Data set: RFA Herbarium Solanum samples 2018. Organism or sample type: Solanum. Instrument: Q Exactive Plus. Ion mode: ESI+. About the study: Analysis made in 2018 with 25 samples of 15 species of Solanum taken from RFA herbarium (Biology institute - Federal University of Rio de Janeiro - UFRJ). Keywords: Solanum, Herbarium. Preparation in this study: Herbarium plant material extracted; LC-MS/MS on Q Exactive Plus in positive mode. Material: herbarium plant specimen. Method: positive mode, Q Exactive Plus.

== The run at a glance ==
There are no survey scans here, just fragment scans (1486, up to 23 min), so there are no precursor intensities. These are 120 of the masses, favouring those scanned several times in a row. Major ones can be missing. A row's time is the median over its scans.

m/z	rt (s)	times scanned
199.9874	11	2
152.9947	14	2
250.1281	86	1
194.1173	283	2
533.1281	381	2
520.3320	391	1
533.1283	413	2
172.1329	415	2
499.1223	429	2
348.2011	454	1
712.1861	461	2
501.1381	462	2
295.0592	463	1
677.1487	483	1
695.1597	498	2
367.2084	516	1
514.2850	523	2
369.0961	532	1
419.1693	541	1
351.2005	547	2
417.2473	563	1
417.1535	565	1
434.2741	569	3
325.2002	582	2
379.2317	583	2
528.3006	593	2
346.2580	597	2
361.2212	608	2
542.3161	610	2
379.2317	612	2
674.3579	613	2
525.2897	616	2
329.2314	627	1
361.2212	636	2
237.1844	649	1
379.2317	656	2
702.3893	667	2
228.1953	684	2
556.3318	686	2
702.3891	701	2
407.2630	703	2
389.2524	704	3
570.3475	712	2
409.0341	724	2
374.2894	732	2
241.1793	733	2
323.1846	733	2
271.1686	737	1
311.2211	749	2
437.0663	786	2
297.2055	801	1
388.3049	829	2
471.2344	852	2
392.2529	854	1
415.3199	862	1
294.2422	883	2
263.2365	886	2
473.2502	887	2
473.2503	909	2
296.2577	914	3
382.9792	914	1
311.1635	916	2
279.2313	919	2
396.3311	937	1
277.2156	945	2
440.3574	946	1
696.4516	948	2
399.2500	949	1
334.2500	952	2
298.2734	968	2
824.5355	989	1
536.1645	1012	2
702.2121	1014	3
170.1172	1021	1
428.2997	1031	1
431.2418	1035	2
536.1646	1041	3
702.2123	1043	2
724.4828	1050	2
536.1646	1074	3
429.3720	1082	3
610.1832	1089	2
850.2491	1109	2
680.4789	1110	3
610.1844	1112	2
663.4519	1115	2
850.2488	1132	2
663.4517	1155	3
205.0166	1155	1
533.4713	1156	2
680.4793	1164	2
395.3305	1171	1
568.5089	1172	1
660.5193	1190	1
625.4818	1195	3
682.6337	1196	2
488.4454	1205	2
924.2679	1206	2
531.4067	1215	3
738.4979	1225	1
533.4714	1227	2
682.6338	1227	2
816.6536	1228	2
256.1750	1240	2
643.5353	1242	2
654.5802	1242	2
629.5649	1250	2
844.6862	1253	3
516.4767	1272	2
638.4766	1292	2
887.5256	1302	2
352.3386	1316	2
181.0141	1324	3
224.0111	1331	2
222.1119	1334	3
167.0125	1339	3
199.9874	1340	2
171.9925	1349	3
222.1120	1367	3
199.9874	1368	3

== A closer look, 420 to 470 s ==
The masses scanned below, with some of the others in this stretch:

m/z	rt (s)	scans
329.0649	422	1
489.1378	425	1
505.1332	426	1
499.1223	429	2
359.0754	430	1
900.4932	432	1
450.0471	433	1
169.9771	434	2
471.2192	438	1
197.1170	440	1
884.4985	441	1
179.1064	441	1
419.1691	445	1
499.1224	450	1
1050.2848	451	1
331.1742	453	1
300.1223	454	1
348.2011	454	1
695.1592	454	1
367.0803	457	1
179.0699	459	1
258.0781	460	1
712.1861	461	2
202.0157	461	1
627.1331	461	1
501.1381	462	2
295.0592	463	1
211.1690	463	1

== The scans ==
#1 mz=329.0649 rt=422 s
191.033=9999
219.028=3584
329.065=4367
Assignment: The ion is C17H13O7+.
Peak formulas, by exact mass: 191.033 C10H7O4+ | 219.028 C11H7O5+ | 329.065 precursor
Structure candidates for C17H12O7 [M+H]+, most likely first: O=C1CC(c2cc3c(cc2O)OCO3)c2cc3c(cc2O1)OCO3: 18% | COC1=C(c2ccc(O)c(O)c2)C(=O)c2cc(O)cc(O)c2C1=O: 4% | other: 78%

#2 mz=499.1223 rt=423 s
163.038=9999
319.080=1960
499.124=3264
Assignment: [M+H-H2O]+ of C25H24O12; best candidate, uncertain: Isochlorogenic acid A, O=C(C=Cc1ccc(O)c(O)c1)OC1CC(O)(C(=O)O)CC(OC(=O)C=Cc2ccc(O)c(O)c2)C1O. Class: Organooxygen compounds.
Peak formulas, by exact mass: 163.038 C9H7O3+ | 319.080 C16H15O7+ | 499.124 precursor
Structure candidates, most likely first: Isochlorogenic acid A, O=C(C=Cc1ccc(O)c(O)c1)OC1CC(O)(C(=O)O)CC(OC(=O)C=Cc2ccc(O)c(O)c2)C1O as [M+H-H2O]+: 64% | 3,4-di-O-caffeoylquinic acid, O=C(C=Cc1ccc(O)c(O)c1)OC1CC(O)(C(=O)O)CC(O)C1OC(=O)C=Cc1ccc(O)c(O)c1 as [M+H-H2O]+: 6% | Cynarin, O=C(C=Cc1ccc(O)c(O)c1)OC1CC(OC(=O)C=Cc2ccc(O)c(O)c2)(C(=O)O)CC(O)C1O as [M+H-H2O]+: 6% | 3,4-Dicaffeoyl-1,5-quinolactone, O=C(C=Cc1ccc(O)c(O)c1)OC1CC2(O)CC(OC2=O)C1OC(=O)C=Cc1ccc(O)c(O)c1 as [M+H]+: 5% | other: 19%

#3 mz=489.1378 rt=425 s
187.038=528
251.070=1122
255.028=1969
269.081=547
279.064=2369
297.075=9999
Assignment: C24H25O11+; most likely C24H24O11 as [M+H]+. No structure assigned.
Peak formulas, by exact mass: 187.038 C11H7O3+ | 251.070 C16H11O3+ | 269.081 C16H13O4+ | 279.064 C17H11O4+ | 297.075 C17H13O5+

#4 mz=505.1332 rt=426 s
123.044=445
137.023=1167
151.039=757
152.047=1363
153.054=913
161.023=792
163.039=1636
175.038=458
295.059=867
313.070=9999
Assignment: C24H25O12+; most likely C24H24O12 as [M+H]+. No structure assigned.
Peak formulas, by exact mass: 123.044 C7H7O2+ | 137.023 C7H5O3+ | 151.039 C8H7O3+ | 152.047 C8H8O3+• | 153.054 C8H9O3+ | 161.023 C9H5O3+ | 163.039 C9H7O3+ | 175.038 C10H7O3+ | 295.059 C17H11O5+ | 313.070 C17H13O6+

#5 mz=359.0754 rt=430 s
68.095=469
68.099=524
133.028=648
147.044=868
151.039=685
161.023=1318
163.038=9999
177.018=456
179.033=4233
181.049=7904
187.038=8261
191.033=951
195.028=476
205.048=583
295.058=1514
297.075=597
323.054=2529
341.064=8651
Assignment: The ion is C18H15O8+.
Peak formulas, by exact mass: 133.028 C8H5O2+ | 147.044 C9H7O2+ | 151.039 C8H7O3+ | 161.023 C9H5O3+ | 163.038 C9H7O3+ | 177.018 C9H5O4+ | 179.033 C9H7O4+ | 181.049 C9H9O4+ | 187.038 C11H7O3+ | 191.033 C10H7O4+ | 195.028 C9H7O5+ | 205.048 C11H9O4+ | 297.075 C17H13O5+ | 323.054 C18H11O6+ | 341.064 C18H13O7+

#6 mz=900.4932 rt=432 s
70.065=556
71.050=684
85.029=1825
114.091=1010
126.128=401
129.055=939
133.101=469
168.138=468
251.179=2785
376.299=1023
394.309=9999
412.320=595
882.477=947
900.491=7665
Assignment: C45H74NO17+; most likely C45H73NO17 as [M+H]+. No structure assigned. Class: Steroids and steroid derivatives.
Peak formulas, by exact mass: 70.065 C4H8N+ | 71.050 C4H7O+ | 85.029 C4H5O2+ | 114.091 C6H12NO+ | 126.128 C8H16N+ | 129.055 C6H9O3+ | 133.101 C10H13+ | 168.138 C10H18NO+ | 251.179 C19H23+ | 376.299 C27H38N+ | 394.309 C27H40NO+ | 412.320 C27H42NO2+ | 900.491 precursor

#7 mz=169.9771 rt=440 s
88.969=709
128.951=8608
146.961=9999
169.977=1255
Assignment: Reads as inorganic or metal-containing ion.

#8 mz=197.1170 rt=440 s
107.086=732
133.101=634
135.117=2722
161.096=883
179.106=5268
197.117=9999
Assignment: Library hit: Loliolide; C11H16O3; [M+H]+; CC1(C)CC(O)CC2(C)OC(=O)C=C12. Class: Organoheterocyclic compounds / Benzofurans.
Peak formulas, by exact mass: 107.086 C8H11+ | 133.101 C10H13+ | 135.117 C10H15+ | 161.096 C11H13O+ | 179.106 C11H15O2+ | 197.117 precursor

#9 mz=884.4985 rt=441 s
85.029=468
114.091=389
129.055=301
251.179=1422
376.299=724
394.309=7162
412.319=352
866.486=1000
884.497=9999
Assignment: C45H74NO16+; most likely C45H73NO16 as [M+H]+. No structure assigned. Class: Steroids and steroid derivatives.
Peak formulas, by exact mass: 85.029 C4H5O2+ | 114.091 C6H12NO+ | 129.055 C6H9O3+ | 251.179 C19H23+ | 376.299 C27H38N+ | 394.309 C27H40NO+ | 866.486 C45H72NO15+ | 884.497 precursor
Structure candidates for C45H73NO16 [M+H]+, most likely first: CC1CCC2(NC1)OC1CC3C4CC=C5CC(OC6OC(CO)C(OC7OC(C)C(O)C(O)C7O)C(O)C6OC6OC(C)C(O)C(O)C6O)CCC5(C)C4CC(O)C3(C)C1C2C: 15% | CC1CCC2(NC1)OC1CC3C4CC=C5CC(OC6OC(CO)C(O)C(O)C6OC6OC(C)C(OC7OC(C)C(O)C(O)C7O)C(O)C6O)CCC5(C)C4CC(O)C3(C)C1C2C: 4% | CC1CCC2(NC1)OC1CC3(O)C4CC=C5CC(OC6OC(CO)C(OC7OC(C)C(O)C(O)C7O)C(O)C6OC6OC(C)C(O)C(O)C6O)CCC5(C)C4CCC3(C)C1C2C (in silico): 4% | other: 77%

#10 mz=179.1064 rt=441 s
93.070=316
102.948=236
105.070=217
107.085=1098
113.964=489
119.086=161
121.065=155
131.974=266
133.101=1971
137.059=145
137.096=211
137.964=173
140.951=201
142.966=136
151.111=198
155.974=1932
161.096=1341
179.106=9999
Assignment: Appears at about the same time as scan 8, and together they fit one molecule, C11H16O3, as [M+H]+ there and [M+H-H2O]+ here. The ion is then C11H15O2+.
Peak formulas, by exact mass: 93.070 C7H9+ | 105.070 C8H9+ | 107.085 C8H11+ | 119.086 C9H11+ | 121.065 C8H9O+ | 133.101 C10H13+ | 137.059 C8H9O2+ | 137.096 C9H13O+ | 151.111 C10H15O+ | 161.096 C11H13O+ | 179.106 precursor
Structure candidates, most likely first: Loliolide, CC1(C)CC(O)CC2(C)OC(=O)C=C12 as [M+H-H2O]+: 11% | 4a,7-dimethyl-6,8a-dihydro-5H-chromen-2-one, CC1=CC2OC(=O)C=CC2(C)CC1 as [M+H]+: 4% | other: 85%

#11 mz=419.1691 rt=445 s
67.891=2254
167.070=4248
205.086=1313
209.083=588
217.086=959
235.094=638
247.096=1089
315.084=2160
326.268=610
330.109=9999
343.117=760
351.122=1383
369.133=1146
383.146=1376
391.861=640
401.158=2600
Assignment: Tentatively syringaresinol, COc1cc(C2OCC3C(c4cc(OC)c(O)c(OC)c4)OCC23)cc(OC)c1O or a related isomer (C22H26O8, [M+H]+). Class: Furanoid lignans.
Peak formulas, by exact mass: 167.070 C9H11O3+ | 205.086 C12H13O3+ | 217.086 C13H13O3+ | 247.096 C14H15O4+ | 330.109 C18H18O6+• | 343.117 C19H19O6+ | 351.122 C21H19O5+ | 369.133 C21H21O6+ | 401.158 C22H25O7+
Structure candidates for C22H26O8 [M+H]+, most likely first: syringaresinol, COc1cc(C2OCC3C(c4cc(OC)c(O)c(OC)c4)OCC23)cc(OC)c1O: 29% | other: 71%

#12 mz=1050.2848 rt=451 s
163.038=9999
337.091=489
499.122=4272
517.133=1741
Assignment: C50H52NO24+; most likely C50H48O24 as [M+NH4]+. No structure assigned.
Peak formulas, by exact mass: 163.038 C9H7O3+ | 337.091 C16H17O8+ | 499.122 C25H23O11+ | 517.133 C25H25O12+

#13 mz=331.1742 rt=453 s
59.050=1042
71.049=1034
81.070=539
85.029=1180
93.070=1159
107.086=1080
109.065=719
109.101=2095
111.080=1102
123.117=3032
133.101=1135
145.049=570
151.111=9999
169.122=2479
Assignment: The ion is C16H27O7+.
Peak formulas, by exact mass: 59.050 C3H7O+ | 71.049 C4H7O+ | 81.070 C6H9+ | 85.029 C4H5O2+ | 93.070 C7H9+ | 107.086 C8H11+ | 109.065 C7H9O+ | 109.101 C8H13+ | 111.080 C7H11O+ | 123.117 C9H15+ | 133.101 C10H13+ | 145.049 C6H9O4+ | 151.111 C10H15O+ | 169.122 C10H17O2+

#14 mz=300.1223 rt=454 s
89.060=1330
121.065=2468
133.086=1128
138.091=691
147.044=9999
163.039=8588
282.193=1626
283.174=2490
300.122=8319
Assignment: The ion is C17H18NO4+. Class: Cinnamic acids and derivatives. A better scan would help confirm this.
Peak formulas, by exact mass: 121.065 C8H9O+ | 138.091 C8H12NO+ | 147.044 C9H7O2+ | 163.039 C9H7O3+ | 300.122 precursor

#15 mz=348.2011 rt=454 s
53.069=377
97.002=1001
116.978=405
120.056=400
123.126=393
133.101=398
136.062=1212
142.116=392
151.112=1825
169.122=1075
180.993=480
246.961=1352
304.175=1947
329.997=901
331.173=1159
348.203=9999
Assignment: Ion formula probably C16H30NO7+.

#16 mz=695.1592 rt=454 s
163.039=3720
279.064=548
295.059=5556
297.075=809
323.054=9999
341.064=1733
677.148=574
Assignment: C34H31O16+; most likely C34H30O16 as [M+H]+. No structure assigned. Class: Organooxygen compounds.
Peak formulas, by exact mass: 163.039 C9H7O3+ | 295.059 C17H11O5+ | 297.075 C17H13O5+ | 323.054 C18H11O6+ | 341.064 C18H13O7+ | 677.148 C34H29O15+

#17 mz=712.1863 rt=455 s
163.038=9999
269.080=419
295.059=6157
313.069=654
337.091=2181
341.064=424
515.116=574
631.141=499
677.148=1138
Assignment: C34H34NO16+; most likely C34H30O16 as [M+NH4]+. No structure assigned.
Peak formulas, by exact mass: 163.038 C9H7O3+ | 269.080 C16H13O4+ | 295.059 C17H11O5+ | 337.091 C16H17O8+ | 341.064 C18H13O7+ | 515.116 C25H23O12+ | 631.141 C33H27O13+ | 677.148 C34H29O15+

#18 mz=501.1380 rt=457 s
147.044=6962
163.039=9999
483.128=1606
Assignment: C25H25O11+; most likely C25H24O11 as [M+H]+. No structure assigned. Class: Organooxygen compounds.
Peak formulas, by exact mass: 147.044 C9H7O2+ | 163.039 C9H7O3+ | 483.128 C25H23O10+
Structure candidates for C25H24O11 [M+H]+, most likely first: O=C(C=Cc1ccc(O)c(O)c1)OC1CC(O)(C(=O)O)CC(O)C1OC(=O)C=Cc1ccc(O)cc1: 6% | O=C(C=Cc1cccc(O)c1)OC1CC(O)(C(=O)O)CC(O)C1OC(=O)C=Cc1ccc(O)c(O)c1: 6% | other: 88%

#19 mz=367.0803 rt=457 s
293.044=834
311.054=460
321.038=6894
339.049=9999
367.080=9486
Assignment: The ion is C20H15O7+.
Peak formulas, by exact mass: 293.044 C17H9O5+ | 311.054 C17H11O6+ | 339.049 C18H11O7+ | 367.080 precursor

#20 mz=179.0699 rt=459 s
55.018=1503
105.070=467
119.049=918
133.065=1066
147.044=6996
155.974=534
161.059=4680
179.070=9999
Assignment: Neutral formula C10H10O3 ([M+H]+); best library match Coniferyl aldehyde, SMILES COc1cc(C=CC=O)ccc1O. Belongs to Benzenoids / Phenols.
Peak formulas, by exact mass: 55.018 C3H3O+ | 105.070 C8H9+ | 119.049 C8H7O+ | 133.065 C9H9O+ | 147.044 C9H7O2+ coumaroyl acylium | 161.059 C10H9O2+ | 179.070 precursor

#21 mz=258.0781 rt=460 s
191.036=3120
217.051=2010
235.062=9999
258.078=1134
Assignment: Probably not a sample metabolite as such: iron adduct ion, FeC10H20NO3+.

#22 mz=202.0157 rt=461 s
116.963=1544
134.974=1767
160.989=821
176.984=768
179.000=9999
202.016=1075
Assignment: Reads as inorganic or metal-containing ion.

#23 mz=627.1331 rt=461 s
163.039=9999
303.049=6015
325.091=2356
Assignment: Tentatively O=C(C=Cc1ccc(O)c(O)c1)OCC1OC(Oc2ccc(-c3oc4cc(O)cc(O)c4c(=O)c3O)cc2O)C(O)C(O)C1O or a related isomer (C30H26O15, [M+H]+). Class: Flavonoids.
Peak formulas, by exact mass: 163.039 C9H7O3+ | 303.049 C15H11O7+ | 325.091 C15H17O8+

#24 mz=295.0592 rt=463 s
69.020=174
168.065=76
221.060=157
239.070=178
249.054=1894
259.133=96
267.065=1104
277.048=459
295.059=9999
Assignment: The ion is C17H11O5+.
Peak formulas, by exact mass: 221.060 C15H9O2+ | 239.070 C15H11O3+ | 249.054 C16H9O3+ | 267.065 C16H11O4+ | 277.048 C17H9O4+ | 295.059 precursor
Structure candidates for C17H12O6 [M+H-H2O]+, most likely first: O=C(O)C=Cc1cc(O)c2c(c1)C=Cc1cc(O)c(O)cc1O2: 6% | O=C(O)c1cc(-c2ccc(O)c(O)c2)c2cc(O)c(O)cc2c1: 5% | other: 89%

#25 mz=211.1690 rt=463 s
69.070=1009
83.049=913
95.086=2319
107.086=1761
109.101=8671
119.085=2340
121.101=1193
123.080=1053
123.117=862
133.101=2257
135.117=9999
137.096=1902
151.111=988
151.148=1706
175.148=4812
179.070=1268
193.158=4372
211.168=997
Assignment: The ion is C13H23O2+.
Peak formulas, by exact mass: 69.070 C5H9+ | 83.049 C5H7O+ | 95.086 C7H11+ | 107.086 C8H11+ | 109.101 C8H13+ | 121.101 C9H13+ | 123.080 C8H11O+ | 123.117 C9H15+ | 133.101 C10H13+ | 135.117 C10H15+ | 137.096 C9H13O+ | 151.111 C10H15O+ | 151.148 C11H19+ | 175.148 C13H19+ | 193.158 C13H21O+ | 211.168 precursor

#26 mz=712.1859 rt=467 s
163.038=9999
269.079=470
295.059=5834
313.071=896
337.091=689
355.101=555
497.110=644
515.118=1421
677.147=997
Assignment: C34H34NO16+; most likely C34H30O16 as [M+NH4]+. No structure assigned.
Peak formulas, by exact mass: 163.038 C9H7O3+ | 269.079 C16H13O4+ | 295.059 C17H11O5+ | 313.071 C17H13O6+ | 337.091 C16H17O8+ | 355.101 C16H19O9+ | 515.118 C25H23O12+ | 677.147 C34H29O15+

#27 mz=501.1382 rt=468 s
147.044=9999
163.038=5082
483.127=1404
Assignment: The ion is C25H25O11+. Class: Organooxygen compounds.
Peak formulas, by exact mass: 147.044 C9H7O2+ | 163.038 C9H7O3+ | 483.127 C25H23O10+

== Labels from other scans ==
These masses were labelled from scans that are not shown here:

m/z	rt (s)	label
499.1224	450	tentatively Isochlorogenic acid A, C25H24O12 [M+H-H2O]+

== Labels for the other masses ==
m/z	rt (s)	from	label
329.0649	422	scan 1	C17H13O7+
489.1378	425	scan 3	probably C24H24O11 [M+H]+
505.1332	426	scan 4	probably C24H24O12 [M+H]+
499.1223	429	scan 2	tentatively Isochlorogenic acid A, C25H24O12 [M+H-H2O]+
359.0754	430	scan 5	C18H15O8+
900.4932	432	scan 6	probably C45H73NO17 [M+H]+
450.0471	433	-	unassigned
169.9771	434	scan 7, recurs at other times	probably an inorganic or metal-containing ion (perhaps background, or a peak's tail)
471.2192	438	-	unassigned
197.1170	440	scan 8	putatively Loliolide, C11H16O3 [M+H]+
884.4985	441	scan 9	probably C45H73NO16 [M+H]+
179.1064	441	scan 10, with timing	probably [M+H-H2O]+ of the molecule that gives 197.1170 (putatively Loliolide)
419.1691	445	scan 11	tentatively syringaresinol or an isomer, C22H26O8 [M+H]+
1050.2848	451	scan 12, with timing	probably [2M+NH4]+ of the molecule that gives 499.1224 (tentatively Isochlorogenic acid A)
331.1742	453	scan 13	C16H27O7+
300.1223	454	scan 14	probably C17H18NO4+
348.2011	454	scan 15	tentatively C16H30NO7+
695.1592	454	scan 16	probably C34H30O16 [M+H]+
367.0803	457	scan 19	C20H15O7+
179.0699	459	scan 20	putatively Coniferyl aldehyde, C10H10O3 [M+H]+
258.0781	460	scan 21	probably an iron adduct ion
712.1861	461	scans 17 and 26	probably C34H30O16 [M+NH4]+
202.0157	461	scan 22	probably an inorganic or metal-containing ion
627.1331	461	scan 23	tentatively O=C(C=Cc1ccc(O)c(O)c1)OCC1OC(Oc2ccc(-c3oc4cc(O)cc(O)c4c(=O)c3O)cc2O)C(O)C(O)C1O or an isomer, C30H26O15 [M+H]+
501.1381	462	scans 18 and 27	probably C25H24O11 [M+H]+
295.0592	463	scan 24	C17H11O5+
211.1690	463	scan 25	C13H23O2+

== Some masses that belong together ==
- At 440 s, 2 masses probably come from one molecule, putatively Loliolide (C11H16O3): 197.1170 [M+H]+ and 179.1064 [M+H-H2O]+.
- At 450 s, 2 masses probably come from one molecule, tentatively Isochlorogenic acid A (C25H24O12): 499.1224 [M+H-H2O]+ and 1050.2848 [2M+NH4]+.